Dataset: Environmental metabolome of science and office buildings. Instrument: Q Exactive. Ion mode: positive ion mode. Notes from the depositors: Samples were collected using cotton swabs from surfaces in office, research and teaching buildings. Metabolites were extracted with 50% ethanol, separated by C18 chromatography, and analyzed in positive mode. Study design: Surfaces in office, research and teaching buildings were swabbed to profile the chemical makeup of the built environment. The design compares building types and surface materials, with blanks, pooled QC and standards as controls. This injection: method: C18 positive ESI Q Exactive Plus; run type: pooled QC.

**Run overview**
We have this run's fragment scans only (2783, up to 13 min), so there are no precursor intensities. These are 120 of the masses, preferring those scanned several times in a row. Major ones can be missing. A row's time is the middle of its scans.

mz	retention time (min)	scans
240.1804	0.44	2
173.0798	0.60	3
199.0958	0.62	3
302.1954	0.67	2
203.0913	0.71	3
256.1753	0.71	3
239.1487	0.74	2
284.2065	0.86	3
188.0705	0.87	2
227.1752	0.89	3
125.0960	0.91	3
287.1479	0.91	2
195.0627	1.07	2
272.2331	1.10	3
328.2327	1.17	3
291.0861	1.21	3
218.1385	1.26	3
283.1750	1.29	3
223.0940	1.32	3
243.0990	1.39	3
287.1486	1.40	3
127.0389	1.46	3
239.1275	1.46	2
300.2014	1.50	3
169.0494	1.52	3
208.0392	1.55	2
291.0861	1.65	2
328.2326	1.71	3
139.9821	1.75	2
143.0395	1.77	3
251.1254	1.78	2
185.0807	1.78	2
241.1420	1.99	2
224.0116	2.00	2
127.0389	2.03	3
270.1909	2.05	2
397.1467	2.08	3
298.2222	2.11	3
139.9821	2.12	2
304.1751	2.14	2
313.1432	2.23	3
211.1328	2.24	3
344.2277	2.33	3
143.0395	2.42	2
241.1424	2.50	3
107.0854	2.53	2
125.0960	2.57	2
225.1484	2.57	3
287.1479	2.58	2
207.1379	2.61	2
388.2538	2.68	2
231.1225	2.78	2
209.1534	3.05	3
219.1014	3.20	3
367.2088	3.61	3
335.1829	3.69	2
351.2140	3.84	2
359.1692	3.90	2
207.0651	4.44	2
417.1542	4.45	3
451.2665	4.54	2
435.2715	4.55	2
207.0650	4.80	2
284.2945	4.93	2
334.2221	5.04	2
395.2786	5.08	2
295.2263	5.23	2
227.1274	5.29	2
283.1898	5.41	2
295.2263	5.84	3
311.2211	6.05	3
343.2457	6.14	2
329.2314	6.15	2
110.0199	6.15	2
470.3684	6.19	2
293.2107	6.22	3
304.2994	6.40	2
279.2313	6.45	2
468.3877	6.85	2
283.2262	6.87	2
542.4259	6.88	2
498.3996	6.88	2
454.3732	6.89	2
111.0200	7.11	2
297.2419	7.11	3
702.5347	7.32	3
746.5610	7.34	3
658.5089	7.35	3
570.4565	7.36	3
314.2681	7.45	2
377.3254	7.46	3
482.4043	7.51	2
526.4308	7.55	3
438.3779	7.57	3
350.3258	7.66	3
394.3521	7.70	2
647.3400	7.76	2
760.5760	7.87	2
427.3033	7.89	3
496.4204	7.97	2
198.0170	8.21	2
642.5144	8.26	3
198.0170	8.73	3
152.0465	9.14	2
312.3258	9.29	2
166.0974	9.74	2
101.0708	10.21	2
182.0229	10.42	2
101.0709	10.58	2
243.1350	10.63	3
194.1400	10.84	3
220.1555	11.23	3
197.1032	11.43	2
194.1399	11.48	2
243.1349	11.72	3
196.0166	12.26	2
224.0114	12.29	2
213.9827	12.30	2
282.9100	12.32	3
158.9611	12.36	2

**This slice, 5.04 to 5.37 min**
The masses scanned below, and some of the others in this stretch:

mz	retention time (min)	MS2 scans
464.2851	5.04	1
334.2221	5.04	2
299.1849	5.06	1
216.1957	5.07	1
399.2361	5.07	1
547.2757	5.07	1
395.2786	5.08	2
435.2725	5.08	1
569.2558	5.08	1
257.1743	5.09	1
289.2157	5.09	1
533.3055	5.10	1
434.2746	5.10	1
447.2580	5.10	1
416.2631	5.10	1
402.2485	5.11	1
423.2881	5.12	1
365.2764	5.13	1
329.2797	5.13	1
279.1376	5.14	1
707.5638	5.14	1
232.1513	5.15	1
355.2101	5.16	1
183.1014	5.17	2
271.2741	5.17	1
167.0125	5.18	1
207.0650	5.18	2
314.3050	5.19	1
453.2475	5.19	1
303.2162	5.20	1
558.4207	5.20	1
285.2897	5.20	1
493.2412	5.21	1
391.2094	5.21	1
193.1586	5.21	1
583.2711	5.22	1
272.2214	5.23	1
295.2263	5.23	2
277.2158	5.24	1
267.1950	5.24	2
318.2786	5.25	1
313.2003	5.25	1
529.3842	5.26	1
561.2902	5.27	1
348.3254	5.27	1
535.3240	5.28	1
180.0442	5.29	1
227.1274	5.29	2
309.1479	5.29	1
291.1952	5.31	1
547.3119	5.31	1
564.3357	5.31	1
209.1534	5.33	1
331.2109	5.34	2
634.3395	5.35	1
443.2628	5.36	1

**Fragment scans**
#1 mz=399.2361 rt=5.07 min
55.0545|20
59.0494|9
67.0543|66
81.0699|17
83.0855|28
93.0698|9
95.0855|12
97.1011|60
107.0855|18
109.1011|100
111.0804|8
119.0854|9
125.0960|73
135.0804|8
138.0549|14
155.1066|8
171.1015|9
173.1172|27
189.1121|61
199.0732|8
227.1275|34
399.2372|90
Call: C21H35O7+; most likely C21H34O7 as [M+H]+. No structure assigned. A better scan would help confirm this. Confidence 0.77.
Assigned peaks:
  55.0545: C4H7+
  59.0494: C3H7O+
  67.0543: C5H7+
  81.0699: C6H9+
  83.0855: C6H11+
  93.0698: C7H9+
  95.0855: C7H11+
  97.1011: C7H13+
  107.0855: C8H11+
  109.1011: C8H13+
  111.0804: C7H11O+
  119.0854: C9H11+
  125.0960: C8H13O+
  135.0804: C9H11O+
  155.1066: C9H15O2+
  171.1015: C9H15O3+
  173.1172: C9H17O3+
  189.1121: C9H17O4+
  227.1275: C12H19O4+
  399.2372: C21H35O7+ (precursor)

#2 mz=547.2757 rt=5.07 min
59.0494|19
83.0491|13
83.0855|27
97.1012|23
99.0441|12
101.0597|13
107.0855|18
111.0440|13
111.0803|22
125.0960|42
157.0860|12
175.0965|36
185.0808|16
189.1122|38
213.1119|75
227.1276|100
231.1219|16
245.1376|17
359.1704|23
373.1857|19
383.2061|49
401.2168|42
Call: Best ion formula, uncertain: C26H43O12+. This ion alone may not settle the call. Confidence 0.67.
Assigned peaks:
  59.0494: C3H7O+
  83.0491: C5H7O+
  83.0855: C6H11+
  97.1012: C7H13+
  99.0441: C5H7O2+
  101.0597: C5H9O2+
  107.0855: C8H11+
  111.0440: C6H7O2+
  111.0803: C7H11O+
  125.0960: C8H13O+
  157.0860: C8H13O3+
  175.0965: C8H15O4+
  185.0808: C9H13O4+
  189.1122: C9H17O4+
  213.1119: C11H17O4+
  227.1276: C12H19O4+
  231.1219: C11H19O5+
  245.1376: C12H21O5+
  359.1704: C17H27O8+
  373.1857: C18H29O8+
  383.2061: C20H31O7+
  401.2168: C20H33O8+

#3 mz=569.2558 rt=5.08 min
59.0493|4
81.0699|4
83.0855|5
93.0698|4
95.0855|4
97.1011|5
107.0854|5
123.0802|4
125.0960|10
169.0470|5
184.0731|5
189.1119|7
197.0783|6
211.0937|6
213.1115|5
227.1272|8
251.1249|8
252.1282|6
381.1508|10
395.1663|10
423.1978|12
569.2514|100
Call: Precursor loses C6H10O4 to 423.1978. Small ions: 125.0960 C8H13O+, 123.0802 C8H11O+, 107.0854 C8H11+, 97.1011 C7H13+, 95.0855 C7H11+, 93.0698 C7H9+, 83.0855 C6H11+, 81.0699 C6H9+, 59.0493 C3H7O+. Ranked ion formulas (unconfirmed): C26H42NaO12+ 0.40.

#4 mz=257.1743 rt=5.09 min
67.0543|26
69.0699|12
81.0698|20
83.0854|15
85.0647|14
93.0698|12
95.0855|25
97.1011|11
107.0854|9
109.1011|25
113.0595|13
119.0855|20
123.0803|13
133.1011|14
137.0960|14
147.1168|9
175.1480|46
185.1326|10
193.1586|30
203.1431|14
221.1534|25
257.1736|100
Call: A weak lead: FA 14:2;O2, C14H24O4, [M+H]+. Confidence 0.63.
Assigned peaks:
  67.0543: C5H7+
  69.0699: C5H9+
  81.0698: C6H9+
  83.0854: C6H11+
  85.0647: C5H9O+
  93.0698: C7H9+
  95.0855: C7H11+
  97.1011: C7H13+
  107.0854: C8H11+
  109.1011: C8H13+
  113.0595: C6H9O2+
  119.0855: C9H11+
  123.0803: C8H11O+
  133.1011: C10H13+
  137.0960: C9H13O+
  147.1168: C11H15+
  175.1480: C13H19+
  185.1326: C14H17+
  193.1586: C13H21O+ loss of CH2O2 + H2O
  203.1431: C14H19O+ loss of 3 H2O
  221.1534: C14H21O2+ loss of 2 H2O
  257.1736: C14H25O4+ (precursor)

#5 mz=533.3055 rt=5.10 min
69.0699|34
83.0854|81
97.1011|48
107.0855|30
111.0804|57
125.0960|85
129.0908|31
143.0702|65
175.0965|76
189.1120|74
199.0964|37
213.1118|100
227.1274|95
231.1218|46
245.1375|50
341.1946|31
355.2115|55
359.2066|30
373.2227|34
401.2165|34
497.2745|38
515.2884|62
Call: Small ions: 143.0702 C7H11O3+, 129.0908 C7H13O2+, 125.0960 C8H13O+, 111.0804 C7H11O+, 107.0855 C8H11+, 97.1011 C7H13+, 83.0854 C6H11+, 69.0699 C5H9+. Ranked ion formulas (unconfirmed): C25H45N2O10+ 0.13.

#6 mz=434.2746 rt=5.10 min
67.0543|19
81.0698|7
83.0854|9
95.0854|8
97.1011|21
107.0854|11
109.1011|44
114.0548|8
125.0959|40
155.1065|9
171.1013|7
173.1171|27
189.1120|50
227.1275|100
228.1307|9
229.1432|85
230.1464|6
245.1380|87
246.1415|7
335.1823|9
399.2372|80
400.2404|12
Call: C21H40NO8+; most likely C21H36O8 as [M+NH4]+. No structure assigned. Confidence 0.98.
Assigned peaks:
  67.0543: C5H7+
  81.0698: C6H9+
  83.0854: C6H11+
  95.0854: C7H11+
  97.1011: C7H13+
  107.0854: C8H11+
  109.1011: C8H13+
  125.0959: C8H13O+
  155.1065: C9H15O2+
  171.1013: C9H15O3+
  173.1171: C9H17O3+
  189.1120: C9H17O4+
  227.1275: C12H19O4+
  229.1432: C12H21O4+
  245.1380: C12H21O5+
  399.2372: C21H35O7+ loss of H2O + NH3

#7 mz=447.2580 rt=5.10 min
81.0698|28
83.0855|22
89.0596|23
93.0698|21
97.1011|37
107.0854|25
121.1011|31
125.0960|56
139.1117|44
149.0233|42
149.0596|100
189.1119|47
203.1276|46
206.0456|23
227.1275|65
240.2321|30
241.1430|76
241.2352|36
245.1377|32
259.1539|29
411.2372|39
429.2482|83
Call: Best ion formula, uncertain: C22H39O9+.
Assigned peaks:
  81.0698: C6H9+
  83.0855: C6H11+
  89.0596: C4H9O2+
  93.0698: C7H9+
  97.1011: C7H13+
  107.0854: C8H11+
  121.1011: C9H13+
  125.0960: C8H13O+
  139.1117: C9H15O+
  149.0233: C8H5O3+
  149.0596: C9H9O2+
  189.1119: C9H17O4+
  203.1276: C10H19O4+
  227.1275: C12H19O4+
  241.1430: C13H21O4+
  245.1377: C12H21O5+
  259.1539: C13H23O5+
  411.2372: C22H35O7+ loss of 2 H2O
  429.2482: C22H37O8+ loss of H2O

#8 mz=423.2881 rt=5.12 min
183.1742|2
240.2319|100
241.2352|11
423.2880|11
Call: Likely CCCCCCCCCCCC(=O)NCCC[N+](C)(C)CC(O)CS(=O)(=O)[O-] or a close isomer (C20H42N2O5S, [M+H]+). Confidence 0.77. Likely class: Fatty Acyls.
Assigned peaks:
  240.2319: C15H30NO+
  423.2880: C20H43N2O5S+ (precursor)

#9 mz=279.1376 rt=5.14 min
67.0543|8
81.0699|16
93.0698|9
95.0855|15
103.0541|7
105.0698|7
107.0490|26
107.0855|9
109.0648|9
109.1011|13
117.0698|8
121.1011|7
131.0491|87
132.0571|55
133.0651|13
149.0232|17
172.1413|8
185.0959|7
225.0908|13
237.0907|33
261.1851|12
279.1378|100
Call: Best ion formula, uncertain: C19H19O2+. Confidence 0.68.
Assigned peaks:
  67.0543: C5H7+
  81.0699: C6H9+
  93.0698: C7H9+
  95.0855: C7H11+
  103.0541: C8H7+
  105.0698: C8H9+
  107.0490: C7H7O+
  107.0855: C8H11+
  109.0648: C7H9O+
  109.1011: C8H13+
  117.0698: C9H9+
  121.1011: C9H13+
  131.0491: C9H7O+
  132.0571: C9H8O+•
  133.0651: C9H9O+
  185.0959: C13H13O+ loss of C6H6O
  225.0908: C15H13O2+ loss of C4H6
  237.0907: C16H13O2+ loss of C3H6
  279.1378: C19H19O2+ (precursor)

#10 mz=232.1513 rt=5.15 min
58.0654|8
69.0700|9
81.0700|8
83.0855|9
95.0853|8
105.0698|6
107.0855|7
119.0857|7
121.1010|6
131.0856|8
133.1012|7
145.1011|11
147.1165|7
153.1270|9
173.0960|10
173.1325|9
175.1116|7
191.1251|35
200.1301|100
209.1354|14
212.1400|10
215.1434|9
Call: Unassigned.

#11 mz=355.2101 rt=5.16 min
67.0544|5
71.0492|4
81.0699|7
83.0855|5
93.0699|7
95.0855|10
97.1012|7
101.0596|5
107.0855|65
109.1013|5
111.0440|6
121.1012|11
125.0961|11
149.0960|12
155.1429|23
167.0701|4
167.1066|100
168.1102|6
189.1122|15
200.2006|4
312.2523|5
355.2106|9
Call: C19H31O6+; most likely C19H30O6 as [M+H]+. No structure assigned. Confidence 0.86.
Assigned peaks:
  67.0544: C5H7+
  71.0492: C4H7O+
  81.0699: C6H9+
  83.0855: C6H11+
  93.0699: C7H9+
  95.0855: C7H11+
  97.1012: C7H13+
  101.0596: C5H9O2+
  107.0855: C8H11+
  109.1013: C8H13+
  111.0440: C6H7O2+
  121.1012: C9H13+
  125.0961: C8H13O+
  149.0960: C10H13O+
  155.1429: C10H19O+
  167.0701: C9H11O3+
  167.1066: C10H15O2+
  189.1122: C9H17O4+
  355.2106: C19H31O6+ (precursor)

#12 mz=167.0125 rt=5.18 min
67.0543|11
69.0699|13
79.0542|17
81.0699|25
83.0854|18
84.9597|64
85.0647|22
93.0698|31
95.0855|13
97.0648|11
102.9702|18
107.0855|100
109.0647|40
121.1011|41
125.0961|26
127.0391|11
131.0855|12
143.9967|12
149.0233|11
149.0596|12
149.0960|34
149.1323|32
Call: Reads as inorganic or metal-containing ion. A better scan would help confirm this. Confidence 0.78.

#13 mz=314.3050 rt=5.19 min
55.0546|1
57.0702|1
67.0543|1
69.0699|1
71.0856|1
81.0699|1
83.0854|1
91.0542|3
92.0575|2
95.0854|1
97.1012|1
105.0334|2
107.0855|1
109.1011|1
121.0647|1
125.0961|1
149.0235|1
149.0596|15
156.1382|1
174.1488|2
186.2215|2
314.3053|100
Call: C19H40NO2+; most likely C19H40NO2 as [M]+. No structure assigned.

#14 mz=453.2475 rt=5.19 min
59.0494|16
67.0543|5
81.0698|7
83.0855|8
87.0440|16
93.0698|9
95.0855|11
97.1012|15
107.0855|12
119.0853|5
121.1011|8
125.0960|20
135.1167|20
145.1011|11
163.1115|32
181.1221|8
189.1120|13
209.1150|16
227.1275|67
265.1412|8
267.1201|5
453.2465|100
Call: Best ion formula, uncertain: C24H37O8+. This ion alone may not settle the call. Confidence 0.82.
Assigned peaks:
  59.0494: C3H7O+
  67.0543: C5H7+
  81.0698: C6H9+
  83.0855: C6H11+
  87.0440: C4H7O2+
  93.0698: C7H9+
  95.0855: C7H11+
  97.1012: C7H13+
  107.0855: C8H11+
  119.0853: C9H11+
  121.1011: C9H13+
  125.0960: C8H13O+
  135.1167: C10H15+
  145.1011: C11H13+
  163.1115: C11H15O+
  181.1221: C11H17O2+
  189.1120: C9H17O4+
  227.1275: C12H19O4+
  453.2465: C24H37O8+ (precursor)

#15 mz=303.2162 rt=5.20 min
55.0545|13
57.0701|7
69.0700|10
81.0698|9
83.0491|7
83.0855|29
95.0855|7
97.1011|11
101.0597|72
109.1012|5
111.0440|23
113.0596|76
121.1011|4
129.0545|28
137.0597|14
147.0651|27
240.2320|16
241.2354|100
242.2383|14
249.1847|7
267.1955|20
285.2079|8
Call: C16H31O5+; most likely C16H30O5 as [M+H]+. No structure assigned. Confidence 0.94.
Assigned peaks:
  55.0545: C4H7+
  57.0701: C4H9+
  69.0700: C5H9+
  81.0698: C6H9+
  83.0491: C5H7O+
  83.0855: C6H11+
  95.0855: C7H11+
  97.1011: C7H13+
  101.0597: C5H9O2+
  109.1012: C8H13+
  111.0440: C6H7O2+
  113.0596: C6H9O2+
  121.1011: C9H13+
  129.0545: C6H9O3+
  137.0597: C8H9O2+
  147.0651: C6H11O4+
  249.1847: C16H25O2+ loss of 3 H2O
  267.1955: C16H27O3+ loss of 2 H2O

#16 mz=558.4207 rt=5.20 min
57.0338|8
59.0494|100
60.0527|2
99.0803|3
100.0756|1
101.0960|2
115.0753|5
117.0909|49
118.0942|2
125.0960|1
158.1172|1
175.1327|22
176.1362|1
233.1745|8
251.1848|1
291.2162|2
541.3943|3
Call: [M+NH4]+ of C27H56O10, probably PPG (9), CC(O)COC(C)COC(C)COC(C)COC(C)COC(C)COC(C)COC(C)COC(C)CO. Confidence 0.88.
Assigned peaks:
  57.0338: C3H5O+
  59.0494: C3H7O+
  115.0753: C6H11O2+
  117.0909: C6H13O2+
  175.1327: C9H19O3+
  233.1745: C12H25O4+
Ranked candidates for C27H56O10 [M+NH4]+:
  PPG (9), CC(O)COC(C)COC(C)COC(C)COC(C)COC(C)COC(C)COC(C)COC(C)CO (88%)
  something else (12%)

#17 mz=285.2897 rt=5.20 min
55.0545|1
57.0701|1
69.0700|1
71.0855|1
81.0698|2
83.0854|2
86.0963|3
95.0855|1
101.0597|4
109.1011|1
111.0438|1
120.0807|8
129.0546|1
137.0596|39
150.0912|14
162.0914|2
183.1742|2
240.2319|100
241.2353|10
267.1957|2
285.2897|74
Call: Likely N-[3-(Dimethylamino)propyl]dodecanamide, CCCCCCCCCCCC(=O)NCCCN(C)C or a close isomer (C17H36N2O, [M+H]+). Confidence 0.76.
Assigned peaks:
  240.2319: C15H30NO+ loss of C2H7N
  285.2897: C17H37N2O+ (precursor)

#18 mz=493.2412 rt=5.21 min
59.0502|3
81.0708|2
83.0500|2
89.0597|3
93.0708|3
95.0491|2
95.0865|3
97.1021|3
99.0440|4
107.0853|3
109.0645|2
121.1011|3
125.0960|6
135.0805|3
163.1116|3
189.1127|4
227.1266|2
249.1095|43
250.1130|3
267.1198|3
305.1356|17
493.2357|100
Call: Small ions: 163.1116 C11H15O+, 135.0805 C9H11O+, 125.0960 C8H13O+, 121.1011 C9H13+, 109.0645 C7H9O+, 107.0853 C8H11+, 99.0440 C5H7O2+, 95.0491 C6H7O+, 89.0597 C4H9O2+.

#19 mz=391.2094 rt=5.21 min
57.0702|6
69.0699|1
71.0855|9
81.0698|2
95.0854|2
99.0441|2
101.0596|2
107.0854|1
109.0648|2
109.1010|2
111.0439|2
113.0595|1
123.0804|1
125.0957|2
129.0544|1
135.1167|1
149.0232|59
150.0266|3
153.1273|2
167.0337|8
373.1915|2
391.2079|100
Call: Best ion formula, uncertain: C20H32NaO6+. Confidence 0.67.
Assigned peaks:
  57.0702: C4H9+
  71.0855: C5H11+
  149.0232: C8H5O3+
  167.0337: C8H7O4+
  391.2079: C20H32NaO6+ (precursor)

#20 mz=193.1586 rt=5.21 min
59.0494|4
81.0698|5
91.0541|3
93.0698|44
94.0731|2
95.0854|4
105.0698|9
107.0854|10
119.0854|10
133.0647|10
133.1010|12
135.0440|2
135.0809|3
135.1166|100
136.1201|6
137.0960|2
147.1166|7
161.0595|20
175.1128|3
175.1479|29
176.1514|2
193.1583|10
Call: C13H21O+; most likely C13H20O as [M+H]+. No structure assigned. Confidence 0.79.
Assigned peaks:
  59.0494: C3H7O+
  81.0698: C6H9+
  93.0698: C7H9+
  105.0698: C8H9+ loss of C5H12O
  107.0854: C8H11+ loss of C5H10O
  119.0854: C9H11+ loss of C4H10O
  133.1010: C10H13+ loss of C3H8O
  135.1166: C10H15+ loss of C3H6O
  147.1166: C11H15+ loss of C2H6O
  175.1479: C13H19+ loss of H2O
  193.1583: C13H21O+ (precursor)
Ranked candidates for C13H20O [M+H]+:
  Ionone, CC(=O)C=CC1C(C)=CCCC1(C)C (5%)
  1-(3-methyl-6-prop-1-en-2-ylcyclohex-2-en-1-yl)propan-2-one, C=C(C)C1CCC(C)=CC1CC(C)=O (5%)
  pseudoionone, CC(=O)C=CC=C(C)CCC=C(C)C (4%)
  something else (86%)

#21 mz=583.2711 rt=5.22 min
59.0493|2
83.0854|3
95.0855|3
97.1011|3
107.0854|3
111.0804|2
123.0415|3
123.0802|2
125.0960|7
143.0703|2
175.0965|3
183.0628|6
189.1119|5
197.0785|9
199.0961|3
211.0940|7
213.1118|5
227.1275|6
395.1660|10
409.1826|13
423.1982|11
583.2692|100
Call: Best ion formula, uncertain: C27H44NaO12+. Confidence 0.56.
Assigned peaks:
  59.0493: C3H7O+
  83.0854: C6H11+
  95.0855: C7H11+
  97.1011: C7H13+
  107.0854: C8H11+
  111.0804: C7H11O+
  123.0415: C5H8NaO2+
  123.0802: C8H11O+
  125.0960: C8H13O+
  143.0703: C7H11O3+
  175.0965: C8H15O4+
  183.0628: C7H12NaO4+
  189.1119: C9H17O4+
  197.0785: C8H14NaO4+
  199.0961: C10H15O4+
  211.0940: C9H16NaO4+
  213.1118: C11H17O4+
  227.1275: C12H19O4+
  395.1660: C18H28NaO8+
  409.1826: C19H30NaO8+
  423.1982: C20H32NaO8+
  583.2692: C27H44NaO12+ (precursor)

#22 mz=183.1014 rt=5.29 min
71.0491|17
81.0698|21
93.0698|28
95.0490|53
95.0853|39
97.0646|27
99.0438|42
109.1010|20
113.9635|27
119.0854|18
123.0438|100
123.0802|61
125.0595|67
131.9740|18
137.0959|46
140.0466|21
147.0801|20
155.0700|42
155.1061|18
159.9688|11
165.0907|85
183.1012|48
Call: Ion formula C10H15O3+; adduct and structure open. Confidence 1.00.
Assigned peaks:
  71.0491: C4H7O+
  81.0698: C6H9+
  93.0698: C7H9+ loss of C3H6O3
  95.0490: C6H7O+ loss of C4H8O2
  95.0853: C7H11+ loss of C3H4O3
  97.0646: C6H9O+ loss of C4H6O2
  99.0438: C5H7O2+ loss of C5H8O
  109.1010: C8H13+ loss of C2H2O3
  119.0854: C9H11+ loss of CH2O2 + H2O
  123.0438: C7H7O2+ loss of C3H8O
  123.0802: C8H11O+ loss of C2H4O2
  125.0595: C7H9O2+ loss of C3H6O
  137.0959: C9H13O+ loss of CH2O2
  140.0466: C7H8O3+•
  147.0801: C10H11O+ loss of 2 H2O
  155.0700: C8H11O3+ loss of C2H4
  155.1061: C9H15O2+ loss of CO
  165.0907: C10H13O2+ loss of H2O
  183.1012: C10H15O3+ (precursor)

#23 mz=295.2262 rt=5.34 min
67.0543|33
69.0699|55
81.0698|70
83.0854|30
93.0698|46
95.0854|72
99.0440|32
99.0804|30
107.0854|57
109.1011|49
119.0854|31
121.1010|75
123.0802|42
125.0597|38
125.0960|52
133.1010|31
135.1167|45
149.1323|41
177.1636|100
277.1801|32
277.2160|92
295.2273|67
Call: C18H31O3+; most likely C18H30O3 as [M+H]+. No structure assigned. Confidence 0.90.
Assigned peaks:
  67.0543: C5H7+
  69.0699: C5H9+
  81.0698: C6H9+
  83.0854: C6H11+
  93.0698: C7H9+
  95.0854: C7H11+
  99.0440: C5H7O2+
  99.0804: C6H11O+
  107.0854: C8H11+
  109.1011: C8H13+
  119.0854: C9H11+
  121.1010: C9H13+
  123.0802: C8H11O+
  125.0597: C7H9O2+
  125.0960: C8H13O+
  133.1010: C10H13+
  135.1167: C10H15+
  149.1323: C11H17+
  177.1636: C13H21+
  277.2160: C18H29O2+ loss of H2O
  295.2273: C18H31O3+ (precursor)

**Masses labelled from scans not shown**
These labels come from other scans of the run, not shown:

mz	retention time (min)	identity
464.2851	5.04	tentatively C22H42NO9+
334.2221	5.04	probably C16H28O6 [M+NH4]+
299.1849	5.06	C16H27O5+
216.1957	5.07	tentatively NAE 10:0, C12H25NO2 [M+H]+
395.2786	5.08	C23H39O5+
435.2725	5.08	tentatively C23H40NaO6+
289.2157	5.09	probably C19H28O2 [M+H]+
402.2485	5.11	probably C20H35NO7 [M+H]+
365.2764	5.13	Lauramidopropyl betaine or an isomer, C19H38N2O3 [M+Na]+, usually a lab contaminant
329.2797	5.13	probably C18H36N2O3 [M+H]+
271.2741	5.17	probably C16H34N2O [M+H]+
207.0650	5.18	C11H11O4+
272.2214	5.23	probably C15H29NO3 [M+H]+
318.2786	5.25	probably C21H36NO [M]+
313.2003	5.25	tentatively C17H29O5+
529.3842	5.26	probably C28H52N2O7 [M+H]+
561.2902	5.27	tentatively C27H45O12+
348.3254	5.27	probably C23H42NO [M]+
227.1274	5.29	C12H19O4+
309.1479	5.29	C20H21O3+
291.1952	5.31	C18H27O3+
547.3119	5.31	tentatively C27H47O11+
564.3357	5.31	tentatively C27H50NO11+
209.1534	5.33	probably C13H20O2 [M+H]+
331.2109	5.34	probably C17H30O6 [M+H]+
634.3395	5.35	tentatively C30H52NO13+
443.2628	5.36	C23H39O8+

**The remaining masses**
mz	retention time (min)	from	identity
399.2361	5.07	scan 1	probably C21H34O7 [M+H]+
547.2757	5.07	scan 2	tentatively C26H43O12+
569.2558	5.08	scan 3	not assigned
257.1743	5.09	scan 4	tentatively FA 14:2;O2, C14H24O4 [M+H]+
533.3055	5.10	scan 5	not assigned
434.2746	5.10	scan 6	probably C21H36O8 [M+NH4]+
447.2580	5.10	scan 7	tentatively C22H39O9+
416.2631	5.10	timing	probably [M+NH4]+ of the molecule that gives 399.2361 (C21H34O7)
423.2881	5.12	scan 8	likely CCCCCCCCCCCC(=O)NCCC[N+](C)(C)CC(O)CS(=O)(=O)[O-] or an isomer, C20H42N2O5S [M+H]+, usually a lab contaminant
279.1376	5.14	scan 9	tentatively C19H19O2+
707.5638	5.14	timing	probably [2M+Na]+ of the molecule that gives 365.2764 (Lauramidopropyl betaine or an isomer), usually a lab contaminant
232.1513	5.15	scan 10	not assigned
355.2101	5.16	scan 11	probably C19H30O6 [M+H]+
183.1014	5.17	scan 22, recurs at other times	C10H15O3+ (perhaps background, or a peak's tail)
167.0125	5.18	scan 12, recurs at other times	probably an inorganic or metal-containing ion (perhaps background, or a peak's tail)
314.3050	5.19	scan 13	probably C19H40NO2 [M]+
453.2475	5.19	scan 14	tentatively C24H37O8+
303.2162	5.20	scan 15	probably C16H30O5 [M+H]+
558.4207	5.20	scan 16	likely PPG (9), C27H56O10 [M+NH4]+, usually a lab contaminant
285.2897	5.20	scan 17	likely N-[3-(Dimethylamino)propyl]dodecanamide or an isomer, C17H36N2O [M+H]+, usually a lab contaminant
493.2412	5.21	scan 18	not assigned
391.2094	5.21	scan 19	tentatively C20H32NaO6+
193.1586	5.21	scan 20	probably C13H20O [M+H]+
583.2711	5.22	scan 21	tentatively C27H44NaO12+
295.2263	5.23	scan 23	probably C18H30O3 [M+H]+
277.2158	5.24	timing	probably [M+H-H2O]+ of the molecule that gives 295.2263 (C18H30O3)
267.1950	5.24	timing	probably [M+H-2H2O]+ of the molecule that gives 303.2162 (C16H30O5)
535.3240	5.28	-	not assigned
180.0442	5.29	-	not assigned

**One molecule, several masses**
- At 5.07 min, 2 masses probably come from one molecule, C21H34O7: 399.2361 [M+H]+ and 416.2631 [M+NH4]+.
- At 5.13 min, 2 masses probably come from one molecule, Lauramidopropyl betaine or an isomer (C19H38N2O3), usually a lab contaminant: 365.2764 [M+Na]+ and 707.5638 [2M+Na]+.
- At 5.20 min, 2 masses probably come from one molecule, C16H30O5: 303.2162 [M+H]+ and 267.1950 [M+H-2H2O]+.
- At 5.23 min, 2 masses probably come from one molecule, C18H30O3: 295.2263 [M+H]+ and 277.2158 [M+H-H2O]+.